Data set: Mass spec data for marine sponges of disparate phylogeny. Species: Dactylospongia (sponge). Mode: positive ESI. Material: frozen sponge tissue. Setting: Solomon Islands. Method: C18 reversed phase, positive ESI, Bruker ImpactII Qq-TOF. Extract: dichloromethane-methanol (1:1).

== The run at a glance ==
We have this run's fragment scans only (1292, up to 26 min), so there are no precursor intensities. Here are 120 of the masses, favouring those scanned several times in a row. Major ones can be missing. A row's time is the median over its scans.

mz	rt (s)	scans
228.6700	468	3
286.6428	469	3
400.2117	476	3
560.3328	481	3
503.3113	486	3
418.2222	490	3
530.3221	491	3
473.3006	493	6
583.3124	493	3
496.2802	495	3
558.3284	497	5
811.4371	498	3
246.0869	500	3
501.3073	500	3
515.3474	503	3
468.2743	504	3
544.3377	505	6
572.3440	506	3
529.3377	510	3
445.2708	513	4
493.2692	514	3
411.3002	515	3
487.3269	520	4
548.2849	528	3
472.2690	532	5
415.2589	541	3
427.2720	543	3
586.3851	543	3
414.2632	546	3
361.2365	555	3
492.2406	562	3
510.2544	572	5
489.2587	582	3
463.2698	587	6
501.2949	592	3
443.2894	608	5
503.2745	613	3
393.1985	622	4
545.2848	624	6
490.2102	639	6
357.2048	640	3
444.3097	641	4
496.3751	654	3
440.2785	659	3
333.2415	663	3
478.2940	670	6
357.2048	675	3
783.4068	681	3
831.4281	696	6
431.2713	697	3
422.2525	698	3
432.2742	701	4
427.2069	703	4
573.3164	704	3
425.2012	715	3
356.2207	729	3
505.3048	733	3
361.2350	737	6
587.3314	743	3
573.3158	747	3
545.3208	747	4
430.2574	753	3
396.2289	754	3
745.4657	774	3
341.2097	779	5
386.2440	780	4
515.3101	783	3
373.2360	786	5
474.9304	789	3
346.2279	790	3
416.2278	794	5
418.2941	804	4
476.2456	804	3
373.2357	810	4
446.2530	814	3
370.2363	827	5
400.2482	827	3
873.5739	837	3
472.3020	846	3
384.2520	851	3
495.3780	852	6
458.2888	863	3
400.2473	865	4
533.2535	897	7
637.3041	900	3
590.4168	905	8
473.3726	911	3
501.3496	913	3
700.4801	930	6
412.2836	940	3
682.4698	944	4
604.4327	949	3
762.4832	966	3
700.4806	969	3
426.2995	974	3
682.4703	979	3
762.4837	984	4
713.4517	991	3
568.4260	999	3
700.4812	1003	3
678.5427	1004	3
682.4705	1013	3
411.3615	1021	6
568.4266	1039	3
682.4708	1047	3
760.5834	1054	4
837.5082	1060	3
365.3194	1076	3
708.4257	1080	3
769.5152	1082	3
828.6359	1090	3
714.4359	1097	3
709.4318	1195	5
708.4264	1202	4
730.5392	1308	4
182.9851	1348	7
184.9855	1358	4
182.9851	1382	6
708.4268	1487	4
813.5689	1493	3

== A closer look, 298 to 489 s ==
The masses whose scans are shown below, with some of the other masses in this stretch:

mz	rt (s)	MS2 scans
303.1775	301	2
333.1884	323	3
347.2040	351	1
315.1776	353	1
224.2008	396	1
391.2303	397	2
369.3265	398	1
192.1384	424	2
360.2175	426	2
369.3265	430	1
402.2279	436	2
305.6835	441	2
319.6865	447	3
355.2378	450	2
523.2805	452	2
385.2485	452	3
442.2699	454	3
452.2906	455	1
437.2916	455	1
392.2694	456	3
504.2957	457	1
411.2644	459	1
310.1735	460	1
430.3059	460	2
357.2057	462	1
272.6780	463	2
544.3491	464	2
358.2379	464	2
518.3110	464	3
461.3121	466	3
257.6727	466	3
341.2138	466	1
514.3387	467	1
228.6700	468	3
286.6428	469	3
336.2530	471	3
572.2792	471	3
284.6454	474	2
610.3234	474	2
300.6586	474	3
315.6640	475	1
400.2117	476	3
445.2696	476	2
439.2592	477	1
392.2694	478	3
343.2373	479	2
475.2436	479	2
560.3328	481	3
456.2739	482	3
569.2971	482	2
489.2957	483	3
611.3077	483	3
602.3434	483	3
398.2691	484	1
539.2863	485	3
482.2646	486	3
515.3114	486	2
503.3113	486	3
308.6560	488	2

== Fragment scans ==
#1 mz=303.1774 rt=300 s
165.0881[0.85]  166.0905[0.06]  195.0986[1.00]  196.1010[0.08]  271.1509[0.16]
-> Composition C11H23N6O4+; not identified further.
Peaks:
271.1509 = C10H19N6O3+

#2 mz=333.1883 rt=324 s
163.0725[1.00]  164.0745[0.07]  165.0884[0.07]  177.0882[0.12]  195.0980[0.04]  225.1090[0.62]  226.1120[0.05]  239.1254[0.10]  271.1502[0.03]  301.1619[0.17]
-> C12H25N6O5+; most likely C12H24N6O5 as [M+H]+. No structure assigned.
Peaks:
163.0725 = C6H7N6+
165.0884 = C6H9N6+
195.0980 = C6H15N2O5+
239.1254 = C9H15N6O2+
301.1619 = C11H21N6O4+
Candidates for C12H24N6O5 [M+H]+, with the chance of each:
COCN(COC)c1nc(NCO)nc(N(COC)COC)n1 47%
COCNc1nc(N(CO)COC)nc(N(COC)COC)n1 30%
something else 23%

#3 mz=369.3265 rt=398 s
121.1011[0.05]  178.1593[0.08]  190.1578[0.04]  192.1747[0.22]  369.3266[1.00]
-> C25H41N2+; most likely C25H40N2 as [M+H]+. No structure assigned.
Peaks:
178.1593 = C12H20N+
190.1578 = C13H20N+
192.1747 = C13H22N+
369.3266 = precursor
Candidates for C25H40N2 [M+H]+, with the chance of each:
Haliclonadiamine, C1=CC2C(CC3CCCCC32)NCCCNC2CC3CCCCC3C2C=C1 7%
1,4-bis(2-adamantyl)-1,4-diazepane, C1CN(C2C3CC4CC(C3)CC2C4)CCN(C2C3CC4CC(C3)CC2C4)C1 5%
1,3-bis(1-tricyclo[5.3.1.03,9]undecanyl)imidazolidine, C1CC2CC3CC(N4CCN(C56CC7CCCC(C5)C(C7)C6)C4)(C2)CC3C1 5%
something else 83%

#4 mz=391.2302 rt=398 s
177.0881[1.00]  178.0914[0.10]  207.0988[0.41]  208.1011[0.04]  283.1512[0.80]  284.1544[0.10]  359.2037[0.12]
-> Hexa(methoxymethyl)melamine, COCN(COC)c1nc(N(COC)COC)nc(N(COC)COC)n1; C15H30N6O6, [M+H]+. No standard was run. Class: Organonitrogen compounds.
Peaks:
359.2037 = C14H27N6O5+
Candidates for C15H30N6O6 [M+H]+, with the chance of each:
Hexa(methoxymethyl)melamine, COCN(COC)c1nc(N(COC)COC)nc(N(COC)COC)n1 96%
something else 4%

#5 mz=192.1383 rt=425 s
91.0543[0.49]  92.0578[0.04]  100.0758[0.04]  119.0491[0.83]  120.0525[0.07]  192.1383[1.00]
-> Composition C12H18NO+; not identified further. Class: Benzene and substituted derivatives.
Peaks:
91.0543 = C7H7+
100.0758 = C5H10NO+
119.0491 = C8H7O+
192.1383 = precursor

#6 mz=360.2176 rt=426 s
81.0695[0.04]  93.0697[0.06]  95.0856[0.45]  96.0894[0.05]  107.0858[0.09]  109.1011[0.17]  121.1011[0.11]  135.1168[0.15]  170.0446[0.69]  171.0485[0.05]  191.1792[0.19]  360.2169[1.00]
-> Tentative composition C21H30NO4+. A better scan would help confirm this.
Peaks:
81.0695 = C6H9+
93.0697 = C7H9+
95.0856 = C7H11+
107.0858 = C8H11+
109.1011 = C8H13+
170.0446 = C7H8NO4+
360.2169 = precursor

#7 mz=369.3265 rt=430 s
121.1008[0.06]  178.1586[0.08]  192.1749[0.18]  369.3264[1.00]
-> C25H41N2+; most likely C25H40N2 as [M+H]+. No structure assigned.
Peaks:
178.1586 = C12H20N+
192.1749 = C13H22N+
369.3264 = precursor
Candidates for C25H40N2 [M+H]+, with the chance of each:
Haliclonadiamine, C1=CC2C(CC3CCCCC32)NCCCNC2CC3CCCCC3C2C=C1 7%
1,4-bis(2-adamantyl)-1,4-diazepane, C1CN(C2C3CC4CC(C3)CC2C4)CCN(C2C3CC4CC(C3)CC2C4)C1 5%
1,3-bis(1-tricyclo[5.3.1.03,9]undecanyl)imidazolidine, C1CC2CC3CC(N4CCN(C56CC7CCCC(C5)C(C7)C6)C4)(C2)CC3C1 5%
something else 83%

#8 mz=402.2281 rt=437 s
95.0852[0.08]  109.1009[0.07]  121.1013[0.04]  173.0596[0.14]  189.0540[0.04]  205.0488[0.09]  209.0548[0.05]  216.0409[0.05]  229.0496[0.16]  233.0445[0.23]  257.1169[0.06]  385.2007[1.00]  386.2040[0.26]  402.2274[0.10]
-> Tentative composition C23H32NO5+.
Peaks:
95.0852 = C7H11+
109.1009 = C8H13+
173.0596 = C11H9O2+
189.0540 = C11H9O3+
205.0488 = C11H9O4+
229.0496 = C13H9O4+
233.0445 = C12H9O5+
257.1169 = C16H17O3+
385.2007 = C23H29O5+
402.2274 = precursor

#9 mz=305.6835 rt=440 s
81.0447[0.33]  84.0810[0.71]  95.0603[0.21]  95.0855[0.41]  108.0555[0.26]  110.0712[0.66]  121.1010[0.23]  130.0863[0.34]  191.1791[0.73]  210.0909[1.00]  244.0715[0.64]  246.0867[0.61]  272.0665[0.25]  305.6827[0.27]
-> Small ions: 95.0855 C7H11+, 95.0603 C5H7N2+, 84.0810 C5H10N+, 81.0447 C4H5N2+.

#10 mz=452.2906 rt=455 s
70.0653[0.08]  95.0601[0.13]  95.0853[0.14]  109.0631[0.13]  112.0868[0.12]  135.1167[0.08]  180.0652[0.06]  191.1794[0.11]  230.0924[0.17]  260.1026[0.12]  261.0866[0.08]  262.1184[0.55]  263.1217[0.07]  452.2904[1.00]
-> Small ions: 95.0853 C7H11+, 95.0601 C5H7N2+, 70.0653 C4H8N+. Tentative formulas, best first: C27H38N3O3+, score 0.18.

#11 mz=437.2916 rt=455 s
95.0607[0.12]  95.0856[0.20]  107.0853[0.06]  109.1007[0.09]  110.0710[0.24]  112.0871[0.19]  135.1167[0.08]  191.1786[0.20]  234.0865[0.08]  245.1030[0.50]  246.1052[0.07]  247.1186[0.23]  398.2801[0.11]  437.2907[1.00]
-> Small ions: 109.1007 C8H13+, 107.0853 C8H11+, 95.0856 C7H11+, 95.0607 C5H7N2+. Tentative formulas, best first: C26H37N4O2+, score 0.21.

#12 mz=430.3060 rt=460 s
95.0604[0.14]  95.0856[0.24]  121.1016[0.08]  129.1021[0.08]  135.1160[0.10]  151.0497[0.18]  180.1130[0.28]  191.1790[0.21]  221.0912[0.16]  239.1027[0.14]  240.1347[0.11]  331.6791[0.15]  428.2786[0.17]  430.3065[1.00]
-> C25H40N3O3+; most likely C25H39N3O3 as [M+H]+. No structure assigned. A better scan would help confirm this.
Peaks:
95.0604 = C5H7N2+
95.0856 = C7H11+
129.1021 = C6H13N2O+
151.0497 = C7H7N2O2+
180.1130 = C9H14N3O+
221.0912 = C11H13N2O3+
240.1347 = C11H18N3O3+
430.3065 = precursor

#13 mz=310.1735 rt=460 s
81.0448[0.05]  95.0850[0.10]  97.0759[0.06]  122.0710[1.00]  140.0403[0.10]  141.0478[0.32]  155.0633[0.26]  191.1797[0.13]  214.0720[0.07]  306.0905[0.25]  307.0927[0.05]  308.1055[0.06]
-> Small ions: 97.0759 C5H9N2+, 95.0850 C7H11+, 81.0448 C4H5N2+.

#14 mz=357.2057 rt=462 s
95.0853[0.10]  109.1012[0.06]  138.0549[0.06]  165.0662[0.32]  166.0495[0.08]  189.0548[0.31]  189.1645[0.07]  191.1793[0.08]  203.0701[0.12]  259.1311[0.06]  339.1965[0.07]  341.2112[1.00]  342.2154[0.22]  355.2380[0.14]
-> Small ions: 109.1012 C8H13+, 95.0853 C7H11+.

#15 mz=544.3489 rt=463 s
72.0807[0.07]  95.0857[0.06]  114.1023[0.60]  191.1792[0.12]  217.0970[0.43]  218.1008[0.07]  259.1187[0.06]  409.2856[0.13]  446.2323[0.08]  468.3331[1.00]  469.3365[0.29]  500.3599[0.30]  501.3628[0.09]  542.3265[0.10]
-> Precursor loses CO2 to 500.3599. Small ions: 95.0857 C7H11+, 72.0807 C4H10N+.

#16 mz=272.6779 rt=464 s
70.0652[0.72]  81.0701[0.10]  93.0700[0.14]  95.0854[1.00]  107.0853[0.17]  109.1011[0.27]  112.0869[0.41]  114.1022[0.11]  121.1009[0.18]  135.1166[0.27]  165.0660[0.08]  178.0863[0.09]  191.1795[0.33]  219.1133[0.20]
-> Small ions: 70.0652 C4H8N+.

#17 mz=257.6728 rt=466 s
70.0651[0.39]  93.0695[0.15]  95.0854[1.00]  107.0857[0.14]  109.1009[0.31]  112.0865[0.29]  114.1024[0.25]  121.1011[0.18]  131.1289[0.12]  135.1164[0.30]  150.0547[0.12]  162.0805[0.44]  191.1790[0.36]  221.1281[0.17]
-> Unknown.

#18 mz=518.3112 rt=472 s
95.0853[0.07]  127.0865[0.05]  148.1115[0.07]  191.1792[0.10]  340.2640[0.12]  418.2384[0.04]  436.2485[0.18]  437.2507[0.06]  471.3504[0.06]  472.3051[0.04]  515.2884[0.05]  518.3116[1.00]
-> Precursor loses CH2O2 to 472.3051. Tentative formulas, best first: C29H44NO7+, score 0.68. The first would be C29H43NO7 as [M+H]+. If C29H44NO7+: assigned product ions: 472.3051 C28H42NO5+, 436.2485 C27H34NO4+, 418.2384 C27H32NO3+, 340.2640 C23H34NO+, 148.1115 C10H14N+, 95.0853 C7H11+.

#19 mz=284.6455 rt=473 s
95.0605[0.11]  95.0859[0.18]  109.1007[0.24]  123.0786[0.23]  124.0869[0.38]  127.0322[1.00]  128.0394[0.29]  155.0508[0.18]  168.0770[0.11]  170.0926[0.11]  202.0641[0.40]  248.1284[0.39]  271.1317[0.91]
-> Unknown.

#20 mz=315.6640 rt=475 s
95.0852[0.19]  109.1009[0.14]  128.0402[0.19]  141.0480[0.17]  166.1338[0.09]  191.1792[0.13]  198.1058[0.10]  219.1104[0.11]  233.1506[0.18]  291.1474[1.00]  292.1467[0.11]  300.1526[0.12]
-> Small ions: 109.1009 C8H13+, 95.0852 C7H11+.

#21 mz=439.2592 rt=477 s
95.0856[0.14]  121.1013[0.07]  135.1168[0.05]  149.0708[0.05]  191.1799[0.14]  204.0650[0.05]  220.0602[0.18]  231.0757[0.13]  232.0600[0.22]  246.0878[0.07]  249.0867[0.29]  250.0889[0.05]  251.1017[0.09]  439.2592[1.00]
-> Tentative formulas, best first: C26H35N2O4+, score 0.52. The first would be C26H34N2O4 as [M+H]+. If C26H35N2O4+: fragments: 251.1017 C12H15N2O4+, 249.0867 C12H13N2O4+, 232.0600 C12H10NO4+, 231.0757 C12H11N2O3+, 220.0602 C11H10NO4+, 204.0650 C11H10NO3+, 149.0708 C8H9N2O+, 95.0856 C7H11+.

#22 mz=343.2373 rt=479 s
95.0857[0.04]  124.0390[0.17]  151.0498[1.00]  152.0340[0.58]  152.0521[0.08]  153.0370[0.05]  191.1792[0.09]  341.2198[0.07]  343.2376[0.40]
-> Tentative composition C21H31N2O2+.
Peaks:
124.0390 = C6H6NO2+
151.0498 = C7H7N2O2+
343.2376 = precursor
Candidates for C21H30N2O2 [M+H]+, with the chance of each:
C=C1CCCC2C1(C)CCC(C)C2(C)CC1=C(N)C(=O)C=C(N)C1=O 29%
something else 71%

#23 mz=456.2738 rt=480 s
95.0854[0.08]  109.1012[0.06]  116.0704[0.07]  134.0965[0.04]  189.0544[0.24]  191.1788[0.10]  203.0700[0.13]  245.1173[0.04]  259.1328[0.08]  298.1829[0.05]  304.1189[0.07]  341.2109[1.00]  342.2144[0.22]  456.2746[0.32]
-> Composition C27H38NO5+; not identified further.
Peaks:
95.0854 = C7H11+
109.1012 = C8H13+
116.0704 = C5H10NO2+
134.0965 = C9H12N+
189.0544 = C11H9O3+
203.0700 = C12H11O3+
259.1328 = C16H19O3+
304.1189 = C16H18NO5+
341.2109 = C22H29O3+

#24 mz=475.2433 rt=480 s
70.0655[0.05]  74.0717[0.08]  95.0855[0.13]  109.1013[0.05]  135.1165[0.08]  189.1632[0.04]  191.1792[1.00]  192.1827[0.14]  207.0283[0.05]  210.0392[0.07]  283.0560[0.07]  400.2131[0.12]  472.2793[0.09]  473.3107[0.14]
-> C25H35N2O7+; most likely C25H34N2O7 as [M+H]+. No structure assigned.
Peaks:
70.0655 = C4H8N+
95.0855 = C7H11+
109.1013 = C8H13+
189.1632 = C14H21+
207.0283 = C10H7O5+
210.0392 = C9H8NO5+
283.0560 = C11H11N2O7+
400.2131 = C23H30NO5+

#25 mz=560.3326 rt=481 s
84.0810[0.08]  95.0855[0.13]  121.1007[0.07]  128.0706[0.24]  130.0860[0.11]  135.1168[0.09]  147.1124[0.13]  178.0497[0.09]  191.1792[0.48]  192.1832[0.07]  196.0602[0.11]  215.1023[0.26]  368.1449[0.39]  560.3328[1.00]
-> Tentative composition C30H46N3O7+.
Peaks:
84.0810 = C5H10N+
95.0855 = C7H11+
128.0706 = C6H10NO2+
130.0860 = C6H12NO2+
147.1124 = C6H15N2O2+
178.0497 = C9H8NO3+
196.0602 = C9H10NO4+
215.1023 = C9H15N2O4+
368.1449 = C16H22N3O7+
560.3328 = precursor

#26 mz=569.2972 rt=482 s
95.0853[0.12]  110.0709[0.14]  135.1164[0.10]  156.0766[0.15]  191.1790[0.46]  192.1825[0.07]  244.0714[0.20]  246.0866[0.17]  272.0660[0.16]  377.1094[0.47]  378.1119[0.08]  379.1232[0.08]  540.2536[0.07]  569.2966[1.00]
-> Small ions: 95.0853 C7H11+.

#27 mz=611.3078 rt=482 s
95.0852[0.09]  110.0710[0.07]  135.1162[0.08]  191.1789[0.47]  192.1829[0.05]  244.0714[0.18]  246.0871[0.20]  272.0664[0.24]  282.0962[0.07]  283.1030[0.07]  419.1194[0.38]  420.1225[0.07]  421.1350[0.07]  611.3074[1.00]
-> Small ions: 95.0852 C7H11+.

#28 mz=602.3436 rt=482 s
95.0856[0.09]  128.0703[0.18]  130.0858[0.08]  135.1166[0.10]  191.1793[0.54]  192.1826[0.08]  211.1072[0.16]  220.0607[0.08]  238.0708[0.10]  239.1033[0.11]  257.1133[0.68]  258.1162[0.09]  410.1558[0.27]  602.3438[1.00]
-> Small ions: 95.0856 C7H11+.

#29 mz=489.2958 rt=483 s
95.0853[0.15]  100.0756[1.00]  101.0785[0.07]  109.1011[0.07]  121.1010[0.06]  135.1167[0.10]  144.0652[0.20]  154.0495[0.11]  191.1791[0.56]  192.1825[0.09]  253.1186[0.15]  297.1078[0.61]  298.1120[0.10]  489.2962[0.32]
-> Small ions: 144.0652 C6H10NO3+, 109.1011 C8H13+, 95.0853 C7H11+. Tentative formulas, best first: C27H41N2O6+, score 0.26.

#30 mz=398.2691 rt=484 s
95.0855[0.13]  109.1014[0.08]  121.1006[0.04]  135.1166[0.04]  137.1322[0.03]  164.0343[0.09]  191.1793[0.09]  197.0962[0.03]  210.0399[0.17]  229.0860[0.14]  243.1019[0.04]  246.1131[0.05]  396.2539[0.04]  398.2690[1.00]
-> Tentative composition C25H36NO3+.
Peaks:
95.0855 = C7H11+
109.1014 = C8H13+
137.1322 = C10H17+
164.0343 = C8H6NO3+
197.0962 = C14H13O+
229.0860 = C14H13O3+
243.1019 = C15H15O3+
246.1131 = C14H16NO3+
398.2690 = precursor
Candidates for C25H35NO3 [M+H]+, with the chance of each:
CC12CCCC1C1CCC3CC(Oc4ccc([N+](=O)[O-])cc4)CCC3(C)C1CC2 4%
CC12CCC3C(CCC4CCCCC43C)C1CC(Oc1ccc([N+](=O)[O-])cc1)C2 3%
CC12CCCCC1CCC1C2CCC2(C)C(Oc3ccc([N+](=O)[O-])cc3)CCC12 3%
something else 90%

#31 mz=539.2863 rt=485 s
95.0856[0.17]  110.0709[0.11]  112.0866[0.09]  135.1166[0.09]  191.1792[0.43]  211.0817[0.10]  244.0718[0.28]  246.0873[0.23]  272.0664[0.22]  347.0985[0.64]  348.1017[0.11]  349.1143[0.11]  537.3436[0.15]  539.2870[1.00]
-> Small ions: 95.0856 C7H11+. Tentative formulas, best first: C29H39N4O6+, score 0.14.

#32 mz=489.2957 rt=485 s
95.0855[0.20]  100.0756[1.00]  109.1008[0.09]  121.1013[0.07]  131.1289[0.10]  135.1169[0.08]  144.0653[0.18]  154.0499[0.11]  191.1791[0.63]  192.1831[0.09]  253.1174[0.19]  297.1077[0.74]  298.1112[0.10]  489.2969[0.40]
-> Small ions: 144.0653 C6H10NO3+, 131.1289 C5H15N4+, 109.1008 C8H13+, 95.0855 C7H11+.

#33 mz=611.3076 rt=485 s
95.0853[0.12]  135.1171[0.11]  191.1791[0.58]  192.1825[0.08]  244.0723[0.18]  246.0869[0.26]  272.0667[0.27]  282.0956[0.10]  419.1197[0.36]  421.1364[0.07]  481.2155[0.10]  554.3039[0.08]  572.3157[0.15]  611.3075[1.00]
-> Small ions: 95.0853 C7H11+.

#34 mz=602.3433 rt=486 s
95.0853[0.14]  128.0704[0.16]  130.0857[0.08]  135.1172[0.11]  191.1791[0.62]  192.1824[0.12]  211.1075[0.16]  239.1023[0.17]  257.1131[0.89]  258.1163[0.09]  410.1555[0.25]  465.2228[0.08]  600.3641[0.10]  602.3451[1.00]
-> Small ions: 95.0853 C7H11+.

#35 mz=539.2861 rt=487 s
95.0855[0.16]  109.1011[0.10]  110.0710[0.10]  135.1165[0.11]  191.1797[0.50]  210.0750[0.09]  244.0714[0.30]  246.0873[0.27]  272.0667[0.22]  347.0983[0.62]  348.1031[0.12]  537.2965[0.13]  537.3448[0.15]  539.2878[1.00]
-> Small ions: 109.1011 C8H13+, 95.0855 C7H11+.

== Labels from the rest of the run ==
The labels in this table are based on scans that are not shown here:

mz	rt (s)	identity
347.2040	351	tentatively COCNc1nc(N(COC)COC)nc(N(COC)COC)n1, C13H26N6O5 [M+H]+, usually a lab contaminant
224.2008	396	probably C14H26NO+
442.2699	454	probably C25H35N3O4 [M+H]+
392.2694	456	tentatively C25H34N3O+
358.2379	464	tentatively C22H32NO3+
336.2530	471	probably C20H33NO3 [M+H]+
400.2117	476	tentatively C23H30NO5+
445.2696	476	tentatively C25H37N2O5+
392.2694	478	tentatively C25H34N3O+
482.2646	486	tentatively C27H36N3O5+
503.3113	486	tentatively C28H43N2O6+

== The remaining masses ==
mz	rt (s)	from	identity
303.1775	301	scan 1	C11H23N6O4+
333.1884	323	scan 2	probably C12H24N6O5 [M+H]+
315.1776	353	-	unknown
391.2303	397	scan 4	Hexa(methoxymethyl)melamine, C15H30N6O6 [M+H]+, usually a lab contaminant
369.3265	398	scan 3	probably C25H40N2 [M+H]+
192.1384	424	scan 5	C12H18NO+
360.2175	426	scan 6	tentatively C21H30NO4+
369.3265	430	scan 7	probably C25H40N2 [M+H]+
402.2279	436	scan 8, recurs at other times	tentatively C23H32NO5+ (perhaps background, or a peak's tail)
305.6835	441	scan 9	unknown
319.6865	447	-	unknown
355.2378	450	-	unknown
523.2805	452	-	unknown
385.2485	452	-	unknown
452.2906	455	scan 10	unknown
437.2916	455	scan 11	unknown
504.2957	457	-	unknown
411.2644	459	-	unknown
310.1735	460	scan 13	unknown
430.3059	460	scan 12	probably C25H39N3O3 [M+H]+
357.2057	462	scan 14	unknown
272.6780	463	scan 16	unknown
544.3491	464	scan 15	unknown
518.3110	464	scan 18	unknown
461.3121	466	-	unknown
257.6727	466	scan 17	unknown
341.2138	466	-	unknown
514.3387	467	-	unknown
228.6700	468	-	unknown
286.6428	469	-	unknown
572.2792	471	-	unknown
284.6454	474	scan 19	unknown
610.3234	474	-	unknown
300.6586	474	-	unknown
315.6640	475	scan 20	unknown
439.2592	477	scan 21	unknown
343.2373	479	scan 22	tentatively C21H31N2O2+
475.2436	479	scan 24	probably C25H34N2O7 [M+H]+
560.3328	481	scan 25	tentatively C30H46N3O7+
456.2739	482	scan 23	C27H38NO5+
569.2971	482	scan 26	unknown
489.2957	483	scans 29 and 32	unknown
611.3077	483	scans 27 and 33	unknown
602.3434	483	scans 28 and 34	unknown
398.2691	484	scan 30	tentatively C25H36NO3+
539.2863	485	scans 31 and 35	unknown
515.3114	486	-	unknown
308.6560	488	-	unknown